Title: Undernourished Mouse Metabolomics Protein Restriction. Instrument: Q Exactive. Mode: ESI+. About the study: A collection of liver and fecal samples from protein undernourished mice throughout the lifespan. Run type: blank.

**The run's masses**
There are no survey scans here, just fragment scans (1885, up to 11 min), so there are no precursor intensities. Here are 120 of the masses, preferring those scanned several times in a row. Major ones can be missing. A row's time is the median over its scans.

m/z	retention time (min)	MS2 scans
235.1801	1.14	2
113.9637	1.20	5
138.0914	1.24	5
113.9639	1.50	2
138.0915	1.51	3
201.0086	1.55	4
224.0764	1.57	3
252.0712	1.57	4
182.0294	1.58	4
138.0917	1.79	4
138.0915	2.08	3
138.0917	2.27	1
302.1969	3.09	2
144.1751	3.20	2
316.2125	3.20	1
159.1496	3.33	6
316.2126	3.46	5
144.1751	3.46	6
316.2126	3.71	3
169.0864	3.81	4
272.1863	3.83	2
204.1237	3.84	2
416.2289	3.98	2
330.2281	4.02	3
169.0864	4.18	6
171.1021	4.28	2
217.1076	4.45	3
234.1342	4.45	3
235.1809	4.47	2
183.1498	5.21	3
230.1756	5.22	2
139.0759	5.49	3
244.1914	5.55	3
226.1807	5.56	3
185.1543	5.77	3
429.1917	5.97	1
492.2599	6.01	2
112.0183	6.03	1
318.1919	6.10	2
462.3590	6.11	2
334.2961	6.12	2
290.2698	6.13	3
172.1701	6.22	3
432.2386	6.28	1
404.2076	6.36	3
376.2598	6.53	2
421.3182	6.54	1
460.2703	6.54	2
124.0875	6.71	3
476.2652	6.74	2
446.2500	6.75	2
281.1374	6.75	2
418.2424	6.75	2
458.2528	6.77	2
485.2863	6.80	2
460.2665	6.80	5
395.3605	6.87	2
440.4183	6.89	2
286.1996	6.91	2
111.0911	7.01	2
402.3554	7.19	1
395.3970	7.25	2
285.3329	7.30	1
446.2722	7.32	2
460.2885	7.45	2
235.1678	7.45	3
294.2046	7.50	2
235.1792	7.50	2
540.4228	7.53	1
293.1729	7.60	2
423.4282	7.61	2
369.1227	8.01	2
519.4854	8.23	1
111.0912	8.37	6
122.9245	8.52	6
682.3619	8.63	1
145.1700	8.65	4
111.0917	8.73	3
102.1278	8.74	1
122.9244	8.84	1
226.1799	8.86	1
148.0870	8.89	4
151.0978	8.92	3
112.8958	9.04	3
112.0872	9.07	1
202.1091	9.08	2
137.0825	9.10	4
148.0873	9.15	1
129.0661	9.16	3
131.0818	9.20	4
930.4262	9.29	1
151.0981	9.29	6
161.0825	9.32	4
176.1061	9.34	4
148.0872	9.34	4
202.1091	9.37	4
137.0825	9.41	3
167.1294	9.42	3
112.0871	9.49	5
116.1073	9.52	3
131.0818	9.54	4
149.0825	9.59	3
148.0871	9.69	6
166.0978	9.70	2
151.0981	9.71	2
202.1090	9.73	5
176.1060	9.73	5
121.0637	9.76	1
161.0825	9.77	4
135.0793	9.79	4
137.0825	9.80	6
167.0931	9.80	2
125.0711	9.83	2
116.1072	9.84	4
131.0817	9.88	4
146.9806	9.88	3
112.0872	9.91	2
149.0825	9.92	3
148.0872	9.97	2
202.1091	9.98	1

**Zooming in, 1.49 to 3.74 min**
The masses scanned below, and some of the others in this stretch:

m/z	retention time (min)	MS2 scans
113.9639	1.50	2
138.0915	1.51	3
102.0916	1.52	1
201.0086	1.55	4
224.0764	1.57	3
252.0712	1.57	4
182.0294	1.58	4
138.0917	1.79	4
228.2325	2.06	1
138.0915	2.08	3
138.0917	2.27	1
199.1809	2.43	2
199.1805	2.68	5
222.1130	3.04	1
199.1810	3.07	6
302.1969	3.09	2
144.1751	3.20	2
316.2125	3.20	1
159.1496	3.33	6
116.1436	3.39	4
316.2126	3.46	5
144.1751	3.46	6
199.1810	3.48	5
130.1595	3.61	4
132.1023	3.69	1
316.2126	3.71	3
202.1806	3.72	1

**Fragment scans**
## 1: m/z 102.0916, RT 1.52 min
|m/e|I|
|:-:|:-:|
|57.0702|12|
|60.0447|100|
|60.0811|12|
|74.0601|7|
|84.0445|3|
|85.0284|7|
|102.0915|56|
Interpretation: Composition C5H12NO+; not identified further. (p = 1.00).
Fragment ions: m/z 57.0702 C4H9+ (CH3NO lost); m/z 60.0447 C2H6NO+ (C3H6 lost); m/z 60.0811 C3H10N+ (C2H2O lost); m/z 74.0601 C3H8NO+ (C2H4 lost); m/z 102.0915 precursor

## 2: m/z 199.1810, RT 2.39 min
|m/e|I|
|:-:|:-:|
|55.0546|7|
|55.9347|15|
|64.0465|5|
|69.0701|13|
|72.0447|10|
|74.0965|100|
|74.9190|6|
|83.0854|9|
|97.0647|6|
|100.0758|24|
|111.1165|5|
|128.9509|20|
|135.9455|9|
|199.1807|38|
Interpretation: Ion C11H23N2O+, likely [M+H]+ of C11H22N2O; structure open. (p = 0.92).
Possible structures for C11H22N2O [M+H]+ (probability): 3-cyclohexyl-1,1-diethylurea, CCN(CC)C(=O)NC1CCCCC1, p=0.20; not listed, p=0.80
Fragment ions: m/z 55.0546 C4H7+; m/z 69.0701 C5H9+; m/z 72.0447 C3H6NO+; m/z 74.0965 C4H12N+; m/z 83.0854 C6H11+; m/z 97.0647 C6H9O+; m/z 100.0758 C5H10NO+ (C6H13N lost); m/z 111.1165 C8H15+ (C3H8N2O lost); m/z 199.1807 precursor

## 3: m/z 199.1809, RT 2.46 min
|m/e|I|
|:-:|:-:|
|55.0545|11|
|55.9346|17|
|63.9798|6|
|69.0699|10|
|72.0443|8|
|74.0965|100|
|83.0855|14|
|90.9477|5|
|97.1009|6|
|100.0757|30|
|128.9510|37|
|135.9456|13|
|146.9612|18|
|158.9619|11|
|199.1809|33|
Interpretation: Ion C11H23N2O+, likely [M+H]+ of C11H22N2O; structure open. (p = 0.91).
Possible structures for C11H22N2O [M+H]+ (probability): 3-cyclohexyl-1,1-diethylurea, CCN(CC)C(=O)NC1CCCCC1, p=0.20; not listed, p=0.80
Fragment ions: m/z 55.0545 C4H7+; m/z 69.0699 C5H9+; m/z 72.0443 C3H6NO+; m/z 74.0965 C4H12N+; m/z 83.0855 C6H11+; m/z 97.1009 C7H13+; m/z 100.0757 C5H10NO+ (C6H13N lost); m/z 199.1809 precursor

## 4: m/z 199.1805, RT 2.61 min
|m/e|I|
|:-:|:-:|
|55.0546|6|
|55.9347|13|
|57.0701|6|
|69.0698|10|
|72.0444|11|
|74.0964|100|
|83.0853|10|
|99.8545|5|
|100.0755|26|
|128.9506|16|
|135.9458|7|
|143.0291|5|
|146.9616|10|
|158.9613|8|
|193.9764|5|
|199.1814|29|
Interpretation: Ion C11H23N2O+, likely [M+H]+ of C11H22N2O; structure open. (p = 0.92).
Possible structures for C11H22N2O [M+H]+ (probability): 3-cyclohexyl-1,1-diethylurea, CCN(CC)C(=O)NC1CCCCC1, p=0.20; not listed, p=0.80
Fragment ions: m/z 55.0546 C4H7+; m/z 57.0701 C4H9+; m/z 69.0698 C5H9+; m/z 72.0444 C3H6NO+; m/z 74.0964 C4H12N+; m/z 83.0853 C6H11+; m/z 100.0755 C5H10NO+ (C6H13N lost); m/z 199.1814 precursor

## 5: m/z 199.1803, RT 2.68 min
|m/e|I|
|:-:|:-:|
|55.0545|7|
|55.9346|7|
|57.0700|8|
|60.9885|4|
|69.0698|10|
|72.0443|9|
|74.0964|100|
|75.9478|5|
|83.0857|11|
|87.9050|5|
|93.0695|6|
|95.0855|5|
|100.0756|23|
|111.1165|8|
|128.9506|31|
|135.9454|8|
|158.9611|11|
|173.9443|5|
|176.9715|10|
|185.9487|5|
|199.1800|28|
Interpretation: Ion C11H23N2O+, likely [M+H]+ of C11H22N2O; structure open. (p = 0.90). Likely class: Organic carbonic acids and derivatives.
Possible structures for C11H22N2O [M+H]+ (probability): 3-cyclohexyl-1,1-diethylurea, CCN(CC)C(=O)NC1CCCCC1, p=0.20; not listed, p=0.80
Fragment ions: m/z 55.0545 C4H7+; m/z 57.0700 C4H9+; m/z 69.0698 C5H9+; m/z 72.0443 C3H6NO+; m/z 74.0964 C4H12N+; m/z 83.0857 C6H11+; m/z 93.0695 C7H9+; m/z 95.0855 C7H11+; m/z 100.0756 C5H10NO+ (C6H13N lost); m/z 111.1165 C8H15+ (C3H8N2O lost); m/z 199.1800 precursor

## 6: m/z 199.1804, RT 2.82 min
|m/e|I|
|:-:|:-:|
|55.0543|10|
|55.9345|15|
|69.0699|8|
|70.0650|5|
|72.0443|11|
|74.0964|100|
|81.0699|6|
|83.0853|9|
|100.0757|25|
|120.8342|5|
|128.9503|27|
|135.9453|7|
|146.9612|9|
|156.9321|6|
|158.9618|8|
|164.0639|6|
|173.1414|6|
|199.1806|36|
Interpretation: Ion C11H23N2O+, likely [M+H]+ of C11H22N2O; structure open. (p = 0.91). Likely class: Organic carbonic acids and derivatives.
Possible structures for C11H22N2O [M+H]+ (probability): 3-cyclohexyl-1,1-diethylurea, CCN(CC)C(=O)NC1CCCCC1, p=0.20; not listed, p=0.80
Fragment ions: m/z 55.0543 C4H7+; m/z 69.0699 C5H9+; m/z 70.0650 C4H8N+; m/z 72.0443 C3H6NO+; m/z 74.0964 C4H12N+; m/z 81.0699 C6H9+; m/z 83.0853 C6H11+; m/z 100.0757 C5H10NO+ (C6H13N lost); m/z 199.1806 precursor

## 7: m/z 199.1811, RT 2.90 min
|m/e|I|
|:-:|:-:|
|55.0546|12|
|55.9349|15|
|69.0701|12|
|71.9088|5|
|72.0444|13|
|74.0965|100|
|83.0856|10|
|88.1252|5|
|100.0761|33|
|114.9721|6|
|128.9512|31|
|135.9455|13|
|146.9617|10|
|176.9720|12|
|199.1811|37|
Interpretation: Ion C11H23N2O+, likely [M+H]+ of C11H22N2O; structure open. (p = 0.95).
Possible structures for C11H22N2O [M+H]+ (probability): 3-cyclohexyl-1,1-diethylurea, CCN(CC)C(=O)NC1CCCCC1, p=0.45; not listed, p=0.55
Fragment ions: m/z 55.0546 C4H7+; m/z 69.0701 C5H9+; m/z 72.0444 C3H6NO+; m/z 74.0965 C4H12N+; m/z 83.0856 C6H11+; m/z 100.0761 C5H10NO+ (C6H13N lost); m/z 199.1811 precursor

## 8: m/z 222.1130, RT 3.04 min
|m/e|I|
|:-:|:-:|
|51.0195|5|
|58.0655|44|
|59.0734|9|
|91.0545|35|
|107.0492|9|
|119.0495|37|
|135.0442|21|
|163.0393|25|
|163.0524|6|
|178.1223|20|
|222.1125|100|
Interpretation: Composition C12H16NO3+; not identified further. (p = 1.00).
Fragment ions: m/z 58.0655 C3H8N+; m/z 91.0545 C7H7+; m/z 107.0492 C7H7O+; m/z 119.0495 C8H7O+; m/z 135.0442 C8H7O2+ (C4H9NO lost); m/z 163.0393 C9H7O3+ (C3H9N lost); m/z 178.1223 C11H16NO+ (CO2 lost); m/z 222.1125 precursor

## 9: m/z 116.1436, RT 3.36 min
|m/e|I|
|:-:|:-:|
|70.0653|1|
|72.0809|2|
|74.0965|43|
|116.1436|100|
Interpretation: Ion C7H18N+, likely [M+H]+ of C7H17N; structure open. (p = 0.96). Likely class: Organonitrogen compounds.
Possible structures for C7H17N [M+H]+ (probability): N,N-diethylpropan-2-amine, CCN(CC)C(C)C, p=0.10; CCCN(CC)CC, p=0.06; not listed, p=0.84
Fragment ions: m/z 72.0809 C4H10N+ (C3H8 lost); m/z 74.0965 C4H12N+ (C3H6 lost); m/z 116.1436 precursor

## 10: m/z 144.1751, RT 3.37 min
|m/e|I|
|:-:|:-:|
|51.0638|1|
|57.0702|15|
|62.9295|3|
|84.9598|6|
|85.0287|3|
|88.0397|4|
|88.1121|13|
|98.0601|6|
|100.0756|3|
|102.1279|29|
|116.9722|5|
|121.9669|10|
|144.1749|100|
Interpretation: Ion C9H22N+, likely [M+H]+ of C9H21N; structure open. (p = 0.98).
Possible structures for C9H21N [M+H]+ (probability): Tripropylamine, CCCN(CCC)CCC, p=0.47; N-butyl-N-methylbutan-1-amine, CCCCN(C)CCCC, p=0.05; not listed, p=0.48
Fragment ions: m/z 57.0702 C4H9+ (C5H13N lost); m/z 88.1121 C5H14N+ (C4H8 lost); m/z 102.1279 C6H16N+ (C3H6 lost); m/z 144.1749 precursor

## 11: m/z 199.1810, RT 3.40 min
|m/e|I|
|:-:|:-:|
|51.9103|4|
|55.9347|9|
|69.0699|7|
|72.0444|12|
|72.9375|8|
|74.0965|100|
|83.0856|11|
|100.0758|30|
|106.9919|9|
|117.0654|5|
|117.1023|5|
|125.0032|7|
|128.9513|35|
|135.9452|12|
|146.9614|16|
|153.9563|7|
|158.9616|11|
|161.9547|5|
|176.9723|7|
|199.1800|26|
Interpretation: Ion C11H23N2O+, likely [M+H]+ of C11H22N2O; structure open. (p = 0.95).
Possible structures for C11H22N2O [M+H]+ (probability): 3-cyclohexyl-1,1-diethylurea, CCN(CC)C(=O)NC1CCCCC1, p=0.45; not listed, p=0.55
Fragment ions: m/z 69.0699 C5H9+; m/z 72.0444 C3H6NO+; m/z 74.0965 C4H12N+; m/z 83.0856 C6H11+; m/z 100.0758 C5H10NO+ (C6H13N lost); m/z 117.1023 C5H13N2O+ (C6H10 lost); m/z 199.1800 precursor

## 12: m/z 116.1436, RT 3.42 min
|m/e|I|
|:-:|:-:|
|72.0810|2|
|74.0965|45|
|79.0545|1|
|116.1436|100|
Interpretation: Ion C7H18N+, likely [M+H]+ of C7H17N; structure open. (p = 0.96).
Possible structures for C7H17N [M+H]+ (probability): N,N-diethylpropan-2-amine, CCN(CC)C(C)C, p=0.10; CCCN(CC)CC, p=0.06; not listed, p=0.84
Fragment ions: m/z 72.0810 C4H10N+ (C3H8 lost); m/z 74.0965 C4H12N+ (C3H6 lost); m/z 116.1436 precursor

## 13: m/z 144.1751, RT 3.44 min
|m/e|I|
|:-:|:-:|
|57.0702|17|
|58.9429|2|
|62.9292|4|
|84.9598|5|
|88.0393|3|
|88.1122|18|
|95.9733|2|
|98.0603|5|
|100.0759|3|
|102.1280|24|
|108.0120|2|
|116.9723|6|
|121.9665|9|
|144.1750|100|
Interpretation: Ion C9H22N+, likely [M+H]+ of C9H21N; structure open. (p = 0.98). Likely class: Organonitrogen compounds.
Possible structures for C9H21N [M+H]+ (probability): Tripropylamine, CCCN(CCC)CCC, p=0.47; N-butyl-N-methylbutan-1-amine, CCCCN(C)CCCC, p=0.05; not listed, p=0.48
Fragment ions: m/z 57.0702 C4H9+ (C5H13N lost); m/z 88.1122 C5H14N+ (C4H8 lost); m/z 102.1280 C6H16N+ (C3H6 lost); m/z 144.1750 precursor

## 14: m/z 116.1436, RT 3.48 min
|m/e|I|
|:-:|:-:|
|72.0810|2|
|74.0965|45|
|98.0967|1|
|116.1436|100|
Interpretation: Ion C7H18N+, likely [M+H]+ of C7H17N; structure open. (p = 0.96).
Possible structures for C7H17N [M+H]+ (probability): N,N-diethylpropan-2-amine, CCN(CC)C(C)C, p=0.10; CCCN(CC)CC, p=0.06; not listed, p=0.84
Fragment ions: m/z 72.0810 C4H10N+ (C3H8 lost); m/z 74.0965 C4H12N+ (C3H6 lost); m/z 116.1436 precursor

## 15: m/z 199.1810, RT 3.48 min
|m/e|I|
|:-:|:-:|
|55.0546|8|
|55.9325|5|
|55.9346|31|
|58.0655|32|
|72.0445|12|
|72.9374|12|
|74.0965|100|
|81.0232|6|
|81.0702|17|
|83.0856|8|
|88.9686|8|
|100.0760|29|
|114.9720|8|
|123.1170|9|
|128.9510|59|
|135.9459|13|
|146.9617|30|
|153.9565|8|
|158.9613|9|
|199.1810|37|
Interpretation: Ion C11H23N2O+, likely [M+H]+ of C11H22N2O; structure open. (p = 0.93).
Possible structures for C11H22N2O [M+H]+ (probability): 3-cyclohexyl-1,1-diethylurea, CCN(CC)C(=O)NC1CCCCC1, p=0.31; not listed, p=0.69
Fragment ions: m/z 55.0546 C4H7+; m/z 58.0655 C3H8N+; m/z 72.0445 C3H6NO+; m/z 74.0965 C4H12N+; m/z 81.0702 C6H9+; m/z 83.0856 C6H11+; m/z 100.0760 C5H10NO+ (C6H13N lost); m/z 123.1170 C9H15+ (C2H8N2O lost); m/z 199.1810 precursor

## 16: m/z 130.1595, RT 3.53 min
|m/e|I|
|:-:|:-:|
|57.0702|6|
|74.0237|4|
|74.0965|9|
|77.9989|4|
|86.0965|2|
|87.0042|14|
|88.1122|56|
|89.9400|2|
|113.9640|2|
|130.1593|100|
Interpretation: Composition C8H20N+; not identified further. (p = 1.00).
Fragment ions: m/z 57.0702 C4H9+ (C4H11N lost); m/z 74.0965 C4H12N+ (C4H8 lost); m/z 88.1122 C5H14N+ (C3H6 lost); m/z 130.1593 precursor

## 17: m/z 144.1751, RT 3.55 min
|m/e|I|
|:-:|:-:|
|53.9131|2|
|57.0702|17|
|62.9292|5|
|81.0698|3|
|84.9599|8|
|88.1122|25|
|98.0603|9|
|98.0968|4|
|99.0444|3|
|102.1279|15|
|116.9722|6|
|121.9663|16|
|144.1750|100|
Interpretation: Ion C9H22N+, likely [M+H]+ of C9H21N; structure open. (p = 0.98). Likely class: Organonitrogen compounds.
Possible structures for C9H21N [M+H]+ (probability): Tripropylamine, CCCN(CCC)CCC, p=0.47; N-butyl-N-methylbutan-1-amine, CCCCN(C)CCCC, p=0.05; not listed, p=0.48
Fragment ions: m/z 57.0702 C4H9+ (C5H13N lost); m/z 88.1122 C5H14N+ (C4H8 lost); m/z 102.1279 C6H16N+ (C3H6 lost); m/z 144.1750 precursor

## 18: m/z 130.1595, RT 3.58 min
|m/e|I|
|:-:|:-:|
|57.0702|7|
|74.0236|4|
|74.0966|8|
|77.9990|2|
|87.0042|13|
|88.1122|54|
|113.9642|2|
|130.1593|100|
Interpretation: Composition C8H20N+; not identified further. (p = 1.00). Likely class: Organonitrogen compounds.
Fragment ions: m/z 57.0702 C4H9+ (C4H11N lost); m/z 74.0966 C4H12N+ (C4H8 lost); m/z 88.1122 C5H14N+ (C3H6 lost); m/z 130.1593 precursor

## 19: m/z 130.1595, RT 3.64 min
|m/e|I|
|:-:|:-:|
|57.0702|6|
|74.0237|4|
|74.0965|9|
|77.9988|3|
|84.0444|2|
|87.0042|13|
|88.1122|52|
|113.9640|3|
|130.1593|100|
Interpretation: Composition C8H20N+; not identified further. (p = 1.00). Likely class: Organonitrogen compounds.
Fragment ions: m/z 57.0702 C4H9+ (C4H11N lost); m/z 74.0965 C4H12N+ (C4H8 lost); m/z 88.1122 C5H14N+ (C3H6 lost); m/z 130.1593 precursor

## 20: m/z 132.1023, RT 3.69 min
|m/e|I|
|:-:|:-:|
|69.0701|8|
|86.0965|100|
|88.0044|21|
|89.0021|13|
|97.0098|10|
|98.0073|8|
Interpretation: Ion C6H14NO2+, likely [M+H]+ of C6H13NO2; structure open. (p = 1.00). Likely class: Carboxylic acids and derivatives.
Possible structures for C6H13NO2 [M+H]+ (probability): Leucine, CC(C)CC(N)C(=O)O, p=0.13; Isoleucine, CCC(C)C(N)C(=O)O, p=0.06; Norleucine, CCCCC(N)C(=O)O, p=0.04; not listed, p=0.77
Fragment ions: m/z 69.0701 C5H9+ (CH5NO2 lost); m/z 86.0965 C5H12N+ (CH2O2 lost)

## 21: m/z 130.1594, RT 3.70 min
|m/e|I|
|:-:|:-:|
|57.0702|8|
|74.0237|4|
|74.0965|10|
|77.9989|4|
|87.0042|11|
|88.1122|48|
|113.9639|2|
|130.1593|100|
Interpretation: Composition C8H20N+; not identified further. (p = 1.00).
Fragment ions: m/z 57.0702 C4H9+ (C4H11N lost); m/z 74.0965 C4H12N+ (C4H8 lost); m/z 88.1122 C5H14N+ (C3H6 lost); m/z 130.1593 precursor

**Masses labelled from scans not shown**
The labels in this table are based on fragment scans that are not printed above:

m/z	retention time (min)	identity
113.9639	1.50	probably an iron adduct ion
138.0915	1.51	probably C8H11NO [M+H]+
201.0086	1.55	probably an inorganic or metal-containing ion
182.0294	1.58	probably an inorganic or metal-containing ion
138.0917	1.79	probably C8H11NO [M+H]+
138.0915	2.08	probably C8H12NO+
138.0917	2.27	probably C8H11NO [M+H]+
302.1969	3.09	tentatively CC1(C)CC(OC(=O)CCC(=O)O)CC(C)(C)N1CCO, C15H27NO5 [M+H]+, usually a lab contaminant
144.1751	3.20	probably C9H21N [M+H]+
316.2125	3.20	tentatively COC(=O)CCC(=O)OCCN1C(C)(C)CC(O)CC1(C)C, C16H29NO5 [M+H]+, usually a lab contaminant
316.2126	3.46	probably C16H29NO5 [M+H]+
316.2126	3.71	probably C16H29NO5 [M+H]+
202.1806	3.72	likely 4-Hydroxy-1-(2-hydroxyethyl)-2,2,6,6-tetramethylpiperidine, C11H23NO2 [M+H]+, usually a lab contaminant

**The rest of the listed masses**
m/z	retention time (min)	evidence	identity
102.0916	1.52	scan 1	C5H12NO+
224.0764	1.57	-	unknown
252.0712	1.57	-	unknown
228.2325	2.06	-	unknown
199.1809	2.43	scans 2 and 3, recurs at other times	probably C11H22N2O [M+H]+ (perhaps background, or a peak's tail)
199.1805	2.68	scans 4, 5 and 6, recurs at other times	probably C11H22N2O [M+H]+ (perhaps background, or a peak's tail)
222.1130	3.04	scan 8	C12H16NO3+
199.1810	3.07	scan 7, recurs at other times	probably C11H22N2O [M+H]+ (perhaps background, or a peak's tail)
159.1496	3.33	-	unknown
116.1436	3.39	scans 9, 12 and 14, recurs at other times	probably C7H17N [M+H]+ (perhaps background, or a peak's tail)
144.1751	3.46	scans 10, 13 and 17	probably C9H21N [M+H]+
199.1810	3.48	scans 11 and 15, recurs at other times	probably C11H22N2O [M+H]+ (perhaps background, or a peak's tail)
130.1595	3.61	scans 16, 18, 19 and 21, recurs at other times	C8H20N+ (perhaps background, or a peak's tail)
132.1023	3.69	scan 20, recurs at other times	probably C6H13NO2 [M+H]+ (perhaps background, or a peak's tail)